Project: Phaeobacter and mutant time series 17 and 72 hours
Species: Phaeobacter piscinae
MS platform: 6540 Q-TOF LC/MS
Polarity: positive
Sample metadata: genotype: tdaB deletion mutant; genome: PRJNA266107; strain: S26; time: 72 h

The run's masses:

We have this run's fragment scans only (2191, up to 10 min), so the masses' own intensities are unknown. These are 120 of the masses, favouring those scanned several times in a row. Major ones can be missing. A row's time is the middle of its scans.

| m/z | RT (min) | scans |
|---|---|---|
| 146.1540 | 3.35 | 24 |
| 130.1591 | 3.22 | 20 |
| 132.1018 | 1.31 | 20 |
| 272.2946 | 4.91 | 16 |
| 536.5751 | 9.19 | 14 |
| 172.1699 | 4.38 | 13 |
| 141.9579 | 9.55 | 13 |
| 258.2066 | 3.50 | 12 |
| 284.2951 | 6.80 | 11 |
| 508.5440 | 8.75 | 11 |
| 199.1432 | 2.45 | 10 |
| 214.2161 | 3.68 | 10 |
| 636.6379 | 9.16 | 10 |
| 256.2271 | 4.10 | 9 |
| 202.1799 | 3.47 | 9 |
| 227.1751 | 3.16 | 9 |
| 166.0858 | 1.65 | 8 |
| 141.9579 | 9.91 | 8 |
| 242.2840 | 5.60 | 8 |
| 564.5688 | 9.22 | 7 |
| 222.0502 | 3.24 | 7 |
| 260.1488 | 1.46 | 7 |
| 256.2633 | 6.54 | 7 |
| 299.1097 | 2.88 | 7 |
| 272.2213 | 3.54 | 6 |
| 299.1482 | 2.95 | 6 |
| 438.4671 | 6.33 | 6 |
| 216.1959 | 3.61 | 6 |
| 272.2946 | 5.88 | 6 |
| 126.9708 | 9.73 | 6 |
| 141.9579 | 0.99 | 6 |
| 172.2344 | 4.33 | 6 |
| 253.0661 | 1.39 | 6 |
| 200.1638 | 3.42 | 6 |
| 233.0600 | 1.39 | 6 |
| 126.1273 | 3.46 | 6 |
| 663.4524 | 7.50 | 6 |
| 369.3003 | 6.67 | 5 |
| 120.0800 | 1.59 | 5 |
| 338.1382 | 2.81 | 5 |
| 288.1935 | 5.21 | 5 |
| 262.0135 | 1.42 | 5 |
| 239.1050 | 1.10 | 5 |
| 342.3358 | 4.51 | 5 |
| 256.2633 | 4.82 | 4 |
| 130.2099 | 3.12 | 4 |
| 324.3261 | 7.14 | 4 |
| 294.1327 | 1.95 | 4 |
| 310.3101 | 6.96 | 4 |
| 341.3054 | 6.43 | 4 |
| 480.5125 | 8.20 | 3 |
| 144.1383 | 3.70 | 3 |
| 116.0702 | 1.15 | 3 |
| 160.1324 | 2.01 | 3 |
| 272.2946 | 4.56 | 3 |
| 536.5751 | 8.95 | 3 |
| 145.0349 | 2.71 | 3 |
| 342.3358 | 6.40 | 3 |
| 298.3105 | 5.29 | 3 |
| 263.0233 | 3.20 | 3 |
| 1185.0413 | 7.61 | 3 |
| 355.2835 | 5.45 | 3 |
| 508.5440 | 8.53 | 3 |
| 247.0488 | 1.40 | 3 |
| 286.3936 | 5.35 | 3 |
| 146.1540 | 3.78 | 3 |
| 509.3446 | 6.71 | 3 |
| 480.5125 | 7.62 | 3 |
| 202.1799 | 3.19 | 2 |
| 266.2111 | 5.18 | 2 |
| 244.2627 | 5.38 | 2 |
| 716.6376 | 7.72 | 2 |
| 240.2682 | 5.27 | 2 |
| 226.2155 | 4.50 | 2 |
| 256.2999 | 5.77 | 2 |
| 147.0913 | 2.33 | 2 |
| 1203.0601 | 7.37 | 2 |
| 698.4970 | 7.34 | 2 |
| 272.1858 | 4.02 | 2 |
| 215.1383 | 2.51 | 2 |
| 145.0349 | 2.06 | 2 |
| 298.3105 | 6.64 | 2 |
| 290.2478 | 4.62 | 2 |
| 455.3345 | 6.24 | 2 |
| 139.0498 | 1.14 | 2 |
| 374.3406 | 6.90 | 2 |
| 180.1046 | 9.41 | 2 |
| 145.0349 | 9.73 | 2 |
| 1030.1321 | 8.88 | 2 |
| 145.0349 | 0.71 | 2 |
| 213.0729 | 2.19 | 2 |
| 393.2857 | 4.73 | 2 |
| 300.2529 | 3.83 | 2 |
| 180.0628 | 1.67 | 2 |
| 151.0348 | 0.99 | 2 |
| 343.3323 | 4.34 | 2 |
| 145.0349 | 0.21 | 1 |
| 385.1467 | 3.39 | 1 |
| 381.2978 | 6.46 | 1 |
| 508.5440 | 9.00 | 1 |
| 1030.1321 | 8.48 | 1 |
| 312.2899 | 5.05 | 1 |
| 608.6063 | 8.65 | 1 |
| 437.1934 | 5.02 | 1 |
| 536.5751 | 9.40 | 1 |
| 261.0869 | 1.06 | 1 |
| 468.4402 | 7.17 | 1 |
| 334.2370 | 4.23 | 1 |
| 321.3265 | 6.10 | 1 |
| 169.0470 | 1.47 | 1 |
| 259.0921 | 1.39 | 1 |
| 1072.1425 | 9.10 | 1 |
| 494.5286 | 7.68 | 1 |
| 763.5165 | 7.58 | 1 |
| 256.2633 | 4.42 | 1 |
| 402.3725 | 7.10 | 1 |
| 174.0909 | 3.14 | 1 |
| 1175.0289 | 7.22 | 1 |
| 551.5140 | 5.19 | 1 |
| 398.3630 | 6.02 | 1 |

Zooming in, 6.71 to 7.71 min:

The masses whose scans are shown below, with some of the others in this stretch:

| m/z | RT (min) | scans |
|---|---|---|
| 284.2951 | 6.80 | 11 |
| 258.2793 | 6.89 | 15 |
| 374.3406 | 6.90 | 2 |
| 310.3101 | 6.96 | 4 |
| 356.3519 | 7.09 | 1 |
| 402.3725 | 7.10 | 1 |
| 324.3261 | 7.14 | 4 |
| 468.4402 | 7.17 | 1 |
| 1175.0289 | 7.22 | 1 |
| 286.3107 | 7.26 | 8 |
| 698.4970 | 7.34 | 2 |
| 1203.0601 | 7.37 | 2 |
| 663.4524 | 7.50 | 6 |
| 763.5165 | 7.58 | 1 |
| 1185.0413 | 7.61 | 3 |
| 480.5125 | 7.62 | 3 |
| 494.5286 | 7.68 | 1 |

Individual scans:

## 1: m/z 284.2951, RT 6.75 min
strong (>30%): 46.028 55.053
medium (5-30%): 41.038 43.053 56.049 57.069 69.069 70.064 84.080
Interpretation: Tentative composition C18H38NO+. This scan alone may not settle the call. Confidence 0.82.
Chance of each structure for C18H37NO [M+H]+: 26% Dodecanamide, N-hexyl-, CCCCCCCCCCCC(=O)NCCCCCC; 3% N-hexadecylacetamide, CCCCCCCCCCCCCCCCNC(C)=O; 71% not listed

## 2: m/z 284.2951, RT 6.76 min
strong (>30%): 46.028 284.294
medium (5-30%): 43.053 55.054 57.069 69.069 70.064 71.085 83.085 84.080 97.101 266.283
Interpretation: Tentative composition C18H38NO+. This scan alone may not settle the call. Confidence 0.81.
Chance of each structure for C18H37NO [M+H]+: 26% Dodecanamide, N-hexyl-, CCCCCCCCCCCC(=O)NCCCCCC; 3% N-hexadecylacetamide, CCCCCCCCCCCCCCCCNC(C)=O; 71% not listed

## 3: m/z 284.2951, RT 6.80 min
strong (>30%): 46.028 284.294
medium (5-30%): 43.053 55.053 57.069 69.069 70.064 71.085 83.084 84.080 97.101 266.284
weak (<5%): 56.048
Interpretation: Tentative composition C18H38NO+. This scan alone may not settle the call. Confidence 0.81.
Chance of each structure for C18H37NO [M+H]+: 26% Dodecanamide, N-hexyl-, CCCCCCCCCCCC(=O)NCCCCCC; 3% N-hexadecylacetamide, CCCCCCCCCCCCCCCCNC(C)=O; 71% not listed

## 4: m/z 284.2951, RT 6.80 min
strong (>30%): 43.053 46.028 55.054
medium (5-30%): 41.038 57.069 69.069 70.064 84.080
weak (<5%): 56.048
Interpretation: Tentative composition C18H38NO+. This scan alone may not settle the call. Confidence 0.87.
Chance of each structure for C18H37NO [M+H]+: 30% Dodecanamide, N-hexyl-, CCCCCCCCCCCC(=O)NCCCCCC; 3% N-hexadecylacetamide, CCCCCCCCCCCCCCCCNC(C)=O; 67% not listed

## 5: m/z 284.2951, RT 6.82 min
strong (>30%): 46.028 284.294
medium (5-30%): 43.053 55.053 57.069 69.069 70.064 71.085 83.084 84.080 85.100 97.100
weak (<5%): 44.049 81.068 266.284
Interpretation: Tentative composition C18H38NO+. This scan alone may not settle the call. Confidence 0.82.
Chance of each structure for C18H37NO [M+H]+: 26% Dodecanamide, N-hexyl-, CCCCCCCCCCCC(=O)NCCCCCC; 3% N-hexadecylacetamide, CCCCCCCCCCCCCCCCNC(C)=O; 71% not listed

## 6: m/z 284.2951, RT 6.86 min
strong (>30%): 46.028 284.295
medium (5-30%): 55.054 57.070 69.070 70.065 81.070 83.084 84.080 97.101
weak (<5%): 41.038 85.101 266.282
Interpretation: Tentative composition C18H38NO+. This scan alone may not settle the call. Confidence 0.89.
Chance of each structure for C18H37NO [M+H]+: 30% Dodecanamide, N-hexyl-, CCCCCCCCCCCC(=O)NCCCCCC; 3% N-hexadecylacetamide, CCCCCCCCCCCCCCCCNC(C)=O; 67% not listed

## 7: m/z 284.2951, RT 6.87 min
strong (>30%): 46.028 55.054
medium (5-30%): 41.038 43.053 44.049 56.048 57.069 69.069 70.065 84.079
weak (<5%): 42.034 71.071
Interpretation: The ion is C18H38NO+. This scan alone may not settle the call. Confidence 0.92.
Chance of each structure for C18H37NO [M+H]+: 30% Dodecanamide, N-hexyl-, CCCCCCCCCCCC(=O)NCCCCCC; 3% N-hexadecylacetamide, CCCCCCCCCCCCCCCCNC(C)=O; 67% not listed

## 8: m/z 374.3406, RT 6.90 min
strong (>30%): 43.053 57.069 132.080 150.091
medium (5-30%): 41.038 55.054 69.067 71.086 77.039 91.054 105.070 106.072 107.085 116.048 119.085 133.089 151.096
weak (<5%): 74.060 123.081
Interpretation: Ion C25H44NO+, likely [M+H]+ of C25H43NO; structure open. Confidence 0.74.

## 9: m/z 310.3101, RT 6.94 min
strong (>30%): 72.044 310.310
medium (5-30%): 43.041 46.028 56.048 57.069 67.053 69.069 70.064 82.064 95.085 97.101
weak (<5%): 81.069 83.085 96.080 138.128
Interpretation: Ion C20H40NO+, likely [M+H]+ of C20H39NO; structure open. Confidence 0.93.
Chance of each structure for C20H39NO [M+H]+: 9% CCCCCCCCCCCCCCCCCC=CC=NO (in silico); 9% CC(=CC=NO)CCCC(C)CCCC(C)CCCC(C)C; 82% not listed

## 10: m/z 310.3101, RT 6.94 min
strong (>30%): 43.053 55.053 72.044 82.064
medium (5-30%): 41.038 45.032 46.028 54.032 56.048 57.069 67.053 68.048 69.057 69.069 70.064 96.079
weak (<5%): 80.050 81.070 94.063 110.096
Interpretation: Ion C20H40NO+, likely [M+H]+ of C20H39NO; structure open. This scan alone may not settle the call. Confidence 0.87.
Chance of each structure for C20H39NO [M+H]+: 8% CCCCCCCCCCCCCCCCCC=CC=NO (in silico); 8% CC(=CC=NO)CCCC(C)CCCC(C)CCCC(C)C; 84% not listed

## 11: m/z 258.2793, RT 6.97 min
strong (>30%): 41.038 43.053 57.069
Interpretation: The ion is C16H36NO+. Confidence 0.96.

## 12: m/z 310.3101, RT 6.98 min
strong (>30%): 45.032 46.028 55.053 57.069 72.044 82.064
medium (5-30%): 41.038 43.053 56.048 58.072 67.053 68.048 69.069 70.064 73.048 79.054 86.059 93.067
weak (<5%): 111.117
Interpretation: Ion C20H40NO+, likely [M+H]+ of C20H39NO; structure open. This scan alone may not settle the call. Confidence 0.87.
Chance of each structure for C20H39NO [M+H]+: 8% CCCCCCCCCCCCCCCCCC=CC=NO (in silico); 8% CC(=CC=NO)CCCC(C)CCCC(C)CCCC(C)C; 84% not listed

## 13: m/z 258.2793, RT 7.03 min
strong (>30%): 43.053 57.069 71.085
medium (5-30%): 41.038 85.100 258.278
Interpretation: Tentative composition C16H36NO+. Confidence 0.83.

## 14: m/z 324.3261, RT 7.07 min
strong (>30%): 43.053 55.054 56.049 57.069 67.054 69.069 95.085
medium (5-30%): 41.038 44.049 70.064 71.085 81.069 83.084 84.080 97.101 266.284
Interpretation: Tentative composition C21H42NO+. Confidence 0.65.

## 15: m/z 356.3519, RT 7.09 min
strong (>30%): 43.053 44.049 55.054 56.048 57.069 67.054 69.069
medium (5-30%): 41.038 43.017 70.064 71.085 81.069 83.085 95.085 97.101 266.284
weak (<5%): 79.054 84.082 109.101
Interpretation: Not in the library, but it fragments like SPB 18:1;O2 offset by +56.0626 = +C4H8. (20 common, 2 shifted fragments) That gives C22H45NO2 ([M+H]+). Probably C4H8 more (longer chain); the site is not known. The link is tentative.

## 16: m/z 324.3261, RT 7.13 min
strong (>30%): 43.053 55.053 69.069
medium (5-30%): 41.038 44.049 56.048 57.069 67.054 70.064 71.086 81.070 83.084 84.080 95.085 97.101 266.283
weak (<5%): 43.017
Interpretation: Tentative composition C21H42NO+. Confidence 0.65.

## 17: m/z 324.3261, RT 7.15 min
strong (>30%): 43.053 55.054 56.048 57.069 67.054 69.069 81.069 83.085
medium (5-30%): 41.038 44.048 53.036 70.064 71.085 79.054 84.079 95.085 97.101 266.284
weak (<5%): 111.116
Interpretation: Tentative composition C21H42NO+. Confidence 0.65.

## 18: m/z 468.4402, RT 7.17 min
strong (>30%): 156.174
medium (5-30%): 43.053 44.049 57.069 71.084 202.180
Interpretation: [M+H]+ of C29H57NO3; a weak lead is 2-(octadecanoylamino)undecanoic acid, CCCCCCCCCCCCCCCCCC(=O)NC(CCCCCCCCC)C(=O)O or something close to it. Confidence 0.56. Class: Carboxylic acids and derivatives.

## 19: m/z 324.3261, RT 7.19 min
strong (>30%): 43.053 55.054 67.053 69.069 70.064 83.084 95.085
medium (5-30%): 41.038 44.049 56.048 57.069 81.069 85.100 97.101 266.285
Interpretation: Tentative composition C21H42NO+. Confidence 0.65.

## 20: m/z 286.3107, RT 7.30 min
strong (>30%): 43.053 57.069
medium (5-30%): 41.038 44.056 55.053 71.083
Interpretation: The ion is C18H40NO+. This scan alone may not settle the call.

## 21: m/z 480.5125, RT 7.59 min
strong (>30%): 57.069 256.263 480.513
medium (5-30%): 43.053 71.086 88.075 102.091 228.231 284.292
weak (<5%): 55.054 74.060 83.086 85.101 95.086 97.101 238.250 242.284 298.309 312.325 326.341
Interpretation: Ion C32H66NO+, likely [M+H]+ of C32H65NO; structure open. Confidence 0.97. Class: Fatty Acyls.

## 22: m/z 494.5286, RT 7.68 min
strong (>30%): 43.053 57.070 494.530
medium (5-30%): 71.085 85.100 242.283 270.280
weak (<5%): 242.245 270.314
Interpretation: The ion is C33H68NO+. Confidence 0.98.

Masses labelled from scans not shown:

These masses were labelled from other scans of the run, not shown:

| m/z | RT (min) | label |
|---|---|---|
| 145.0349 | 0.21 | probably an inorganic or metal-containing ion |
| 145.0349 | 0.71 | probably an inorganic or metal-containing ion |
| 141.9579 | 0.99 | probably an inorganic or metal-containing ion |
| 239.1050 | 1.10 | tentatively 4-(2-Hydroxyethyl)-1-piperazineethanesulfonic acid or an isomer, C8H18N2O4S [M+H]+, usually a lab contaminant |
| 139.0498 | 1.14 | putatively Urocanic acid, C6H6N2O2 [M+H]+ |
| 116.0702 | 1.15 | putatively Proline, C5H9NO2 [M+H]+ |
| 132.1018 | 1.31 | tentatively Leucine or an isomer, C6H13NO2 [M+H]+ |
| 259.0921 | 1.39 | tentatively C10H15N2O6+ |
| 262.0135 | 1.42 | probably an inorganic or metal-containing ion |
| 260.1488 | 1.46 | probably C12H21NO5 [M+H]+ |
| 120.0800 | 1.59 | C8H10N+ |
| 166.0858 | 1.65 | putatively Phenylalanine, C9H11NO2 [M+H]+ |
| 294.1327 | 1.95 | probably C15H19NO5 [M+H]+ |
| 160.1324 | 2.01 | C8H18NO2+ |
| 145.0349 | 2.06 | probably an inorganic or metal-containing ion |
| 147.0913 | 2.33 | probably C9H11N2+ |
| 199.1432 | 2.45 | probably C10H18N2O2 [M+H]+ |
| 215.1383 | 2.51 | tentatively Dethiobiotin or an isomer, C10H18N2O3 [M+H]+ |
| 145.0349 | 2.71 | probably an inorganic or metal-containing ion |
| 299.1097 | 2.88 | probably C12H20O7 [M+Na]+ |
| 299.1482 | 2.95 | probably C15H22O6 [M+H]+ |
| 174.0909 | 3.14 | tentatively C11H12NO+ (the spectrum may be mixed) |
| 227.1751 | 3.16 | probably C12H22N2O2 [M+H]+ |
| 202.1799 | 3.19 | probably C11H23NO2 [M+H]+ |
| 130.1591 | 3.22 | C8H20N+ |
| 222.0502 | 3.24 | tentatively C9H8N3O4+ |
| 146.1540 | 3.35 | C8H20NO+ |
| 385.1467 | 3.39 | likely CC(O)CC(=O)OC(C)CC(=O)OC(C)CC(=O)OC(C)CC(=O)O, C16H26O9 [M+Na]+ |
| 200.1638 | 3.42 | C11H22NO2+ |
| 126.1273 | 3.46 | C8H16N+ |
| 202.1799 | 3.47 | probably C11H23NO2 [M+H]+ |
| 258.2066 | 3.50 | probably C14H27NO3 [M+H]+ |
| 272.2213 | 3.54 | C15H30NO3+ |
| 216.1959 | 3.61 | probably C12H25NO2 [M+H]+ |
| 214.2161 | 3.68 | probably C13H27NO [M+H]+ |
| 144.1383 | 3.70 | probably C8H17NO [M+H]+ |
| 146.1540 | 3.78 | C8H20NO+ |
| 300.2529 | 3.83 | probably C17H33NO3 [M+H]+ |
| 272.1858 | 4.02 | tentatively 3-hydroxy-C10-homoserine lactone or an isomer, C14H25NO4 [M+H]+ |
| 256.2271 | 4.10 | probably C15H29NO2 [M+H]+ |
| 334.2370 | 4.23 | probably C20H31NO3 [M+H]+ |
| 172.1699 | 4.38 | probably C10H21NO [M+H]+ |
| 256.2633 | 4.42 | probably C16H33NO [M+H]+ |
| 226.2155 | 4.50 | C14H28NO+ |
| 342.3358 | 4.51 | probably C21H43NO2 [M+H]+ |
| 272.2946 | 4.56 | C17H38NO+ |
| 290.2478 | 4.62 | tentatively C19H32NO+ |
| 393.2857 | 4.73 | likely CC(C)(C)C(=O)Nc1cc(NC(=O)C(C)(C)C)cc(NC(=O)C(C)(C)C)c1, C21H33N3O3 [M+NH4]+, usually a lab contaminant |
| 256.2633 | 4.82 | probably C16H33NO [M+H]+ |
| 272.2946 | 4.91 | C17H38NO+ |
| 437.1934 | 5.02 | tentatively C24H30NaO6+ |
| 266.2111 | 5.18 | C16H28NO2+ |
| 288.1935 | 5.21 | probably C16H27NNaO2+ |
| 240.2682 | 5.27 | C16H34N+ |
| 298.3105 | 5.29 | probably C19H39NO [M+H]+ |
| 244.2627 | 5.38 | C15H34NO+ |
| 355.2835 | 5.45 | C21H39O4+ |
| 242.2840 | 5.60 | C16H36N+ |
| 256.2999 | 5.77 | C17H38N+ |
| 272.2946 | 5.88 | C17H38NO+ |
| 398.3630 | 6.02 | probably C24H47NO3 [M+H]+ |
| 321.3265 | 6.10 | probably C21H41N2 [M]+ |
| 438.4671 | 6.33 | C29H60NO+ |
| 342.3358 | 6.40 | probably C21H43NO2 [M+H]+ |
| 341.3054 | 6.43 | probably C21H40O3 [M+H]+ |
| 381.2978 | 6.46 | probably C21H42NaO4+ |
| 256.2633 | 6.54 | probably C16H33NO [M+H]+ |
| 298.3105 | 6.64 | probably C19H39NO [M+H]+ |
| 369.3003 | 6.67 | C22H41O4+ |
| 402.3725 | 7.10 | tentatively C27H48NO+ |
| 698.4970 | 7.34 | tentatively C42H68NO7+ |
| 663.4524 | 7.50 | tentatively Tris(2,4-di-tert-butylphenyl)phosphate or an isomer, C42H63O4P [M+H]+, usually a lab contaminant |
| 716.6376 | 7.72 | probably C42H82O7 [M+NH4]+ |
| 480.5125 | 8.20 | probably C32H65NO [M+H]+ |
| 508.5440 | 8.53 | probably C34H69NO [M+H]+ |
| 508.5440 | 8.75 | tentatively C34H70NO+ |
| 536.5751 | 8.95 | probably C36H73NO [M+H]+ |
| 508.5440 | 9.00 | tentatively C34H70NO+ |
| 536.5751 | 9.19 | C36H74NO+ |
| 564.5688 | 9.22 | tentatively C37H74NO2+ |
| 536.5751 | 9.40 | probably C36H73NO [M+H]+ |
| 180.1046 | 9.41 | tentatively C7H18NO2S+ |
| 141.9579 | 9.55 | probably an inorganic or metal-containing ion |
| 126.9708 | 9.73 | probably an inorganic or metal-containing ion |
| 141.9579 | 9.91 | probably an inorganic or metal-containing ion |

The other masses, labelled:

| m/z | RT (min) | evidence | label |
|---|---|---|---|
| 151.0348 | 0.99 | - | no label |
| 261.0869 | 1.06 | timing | probably [M+Na]+ of the molecule that gives 239.1050 (C8H18N2O4S), usually a lab contaminant |
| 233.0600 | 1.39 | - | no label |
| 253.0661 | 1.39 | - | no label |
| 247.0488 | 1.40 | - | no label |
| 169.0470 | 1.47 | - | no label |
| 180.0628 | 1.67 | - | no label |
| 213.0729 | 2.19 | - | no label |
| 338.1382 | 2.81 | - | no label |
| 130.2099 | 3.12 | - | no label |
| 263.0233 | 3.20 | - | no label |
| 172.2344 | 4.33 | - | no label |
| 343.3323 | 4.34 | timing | probably [2M+H]+ of the molecule that gives 172.1699 (C10H21NO) |
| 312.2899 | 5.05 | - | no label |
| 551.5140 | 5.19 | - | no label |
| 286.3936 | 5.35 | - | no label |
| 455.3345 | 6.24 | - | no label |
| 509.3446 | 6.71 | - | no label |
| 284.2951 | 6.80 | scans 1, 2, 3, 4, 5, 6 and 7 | tentatively C18H38NO+ |
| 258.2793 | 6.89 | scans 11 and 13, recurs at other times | C16H36NO+ (perhaps background, or a peak's tail) |
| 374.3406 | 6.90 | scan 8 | probably C25H43NO [M+H]+ |
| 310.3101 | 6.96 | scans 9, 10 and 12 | probably C20H39NO [M+H]+ |
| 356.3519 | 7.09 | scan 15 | probably C22H45NO2 [M+H]+ |
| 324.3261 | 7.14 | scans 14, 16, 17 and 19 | tentatively C21H42NO+ |
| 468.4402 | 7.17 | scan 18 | tentatively 2-(octadecanoylamino)undecanoic acid or an isomer, C29H57NO3 [M+H]+ |
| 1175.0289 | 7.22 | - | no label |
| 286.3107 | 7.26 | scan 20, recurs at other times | probably C18H40NO+ (perhaps background, or a peak's tail) |
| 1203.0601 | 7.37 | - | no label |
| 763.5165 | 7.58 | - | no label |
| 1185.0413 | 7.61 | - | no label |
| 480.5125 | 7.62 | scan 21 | probably C32H65NO [M+H]+ |
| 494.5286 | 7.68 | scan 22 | C33H68NO+ |
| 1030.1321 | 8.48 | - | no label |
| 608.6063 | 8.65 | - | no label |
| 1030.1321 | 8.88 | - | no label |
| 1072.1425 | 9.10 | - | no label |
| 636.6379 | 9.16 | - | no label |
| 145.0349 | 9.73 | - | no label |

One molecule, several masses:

- At 1.10 min, 2 masses probably come from one molecule, tentatively 4-(2-Hydroxyethyl)-1-piperazineethanesulfonic acid or an isomer (C8H18N2O4S), usually a lab contaminant: 239.1050 [M+H]+ and 261.0869 [M+Na]+.
- At 4.38 min, 2 masses probably come from one molecule, C10H21NO: 172.1699 [M+H]+ and 343.3323 [2M+H]+.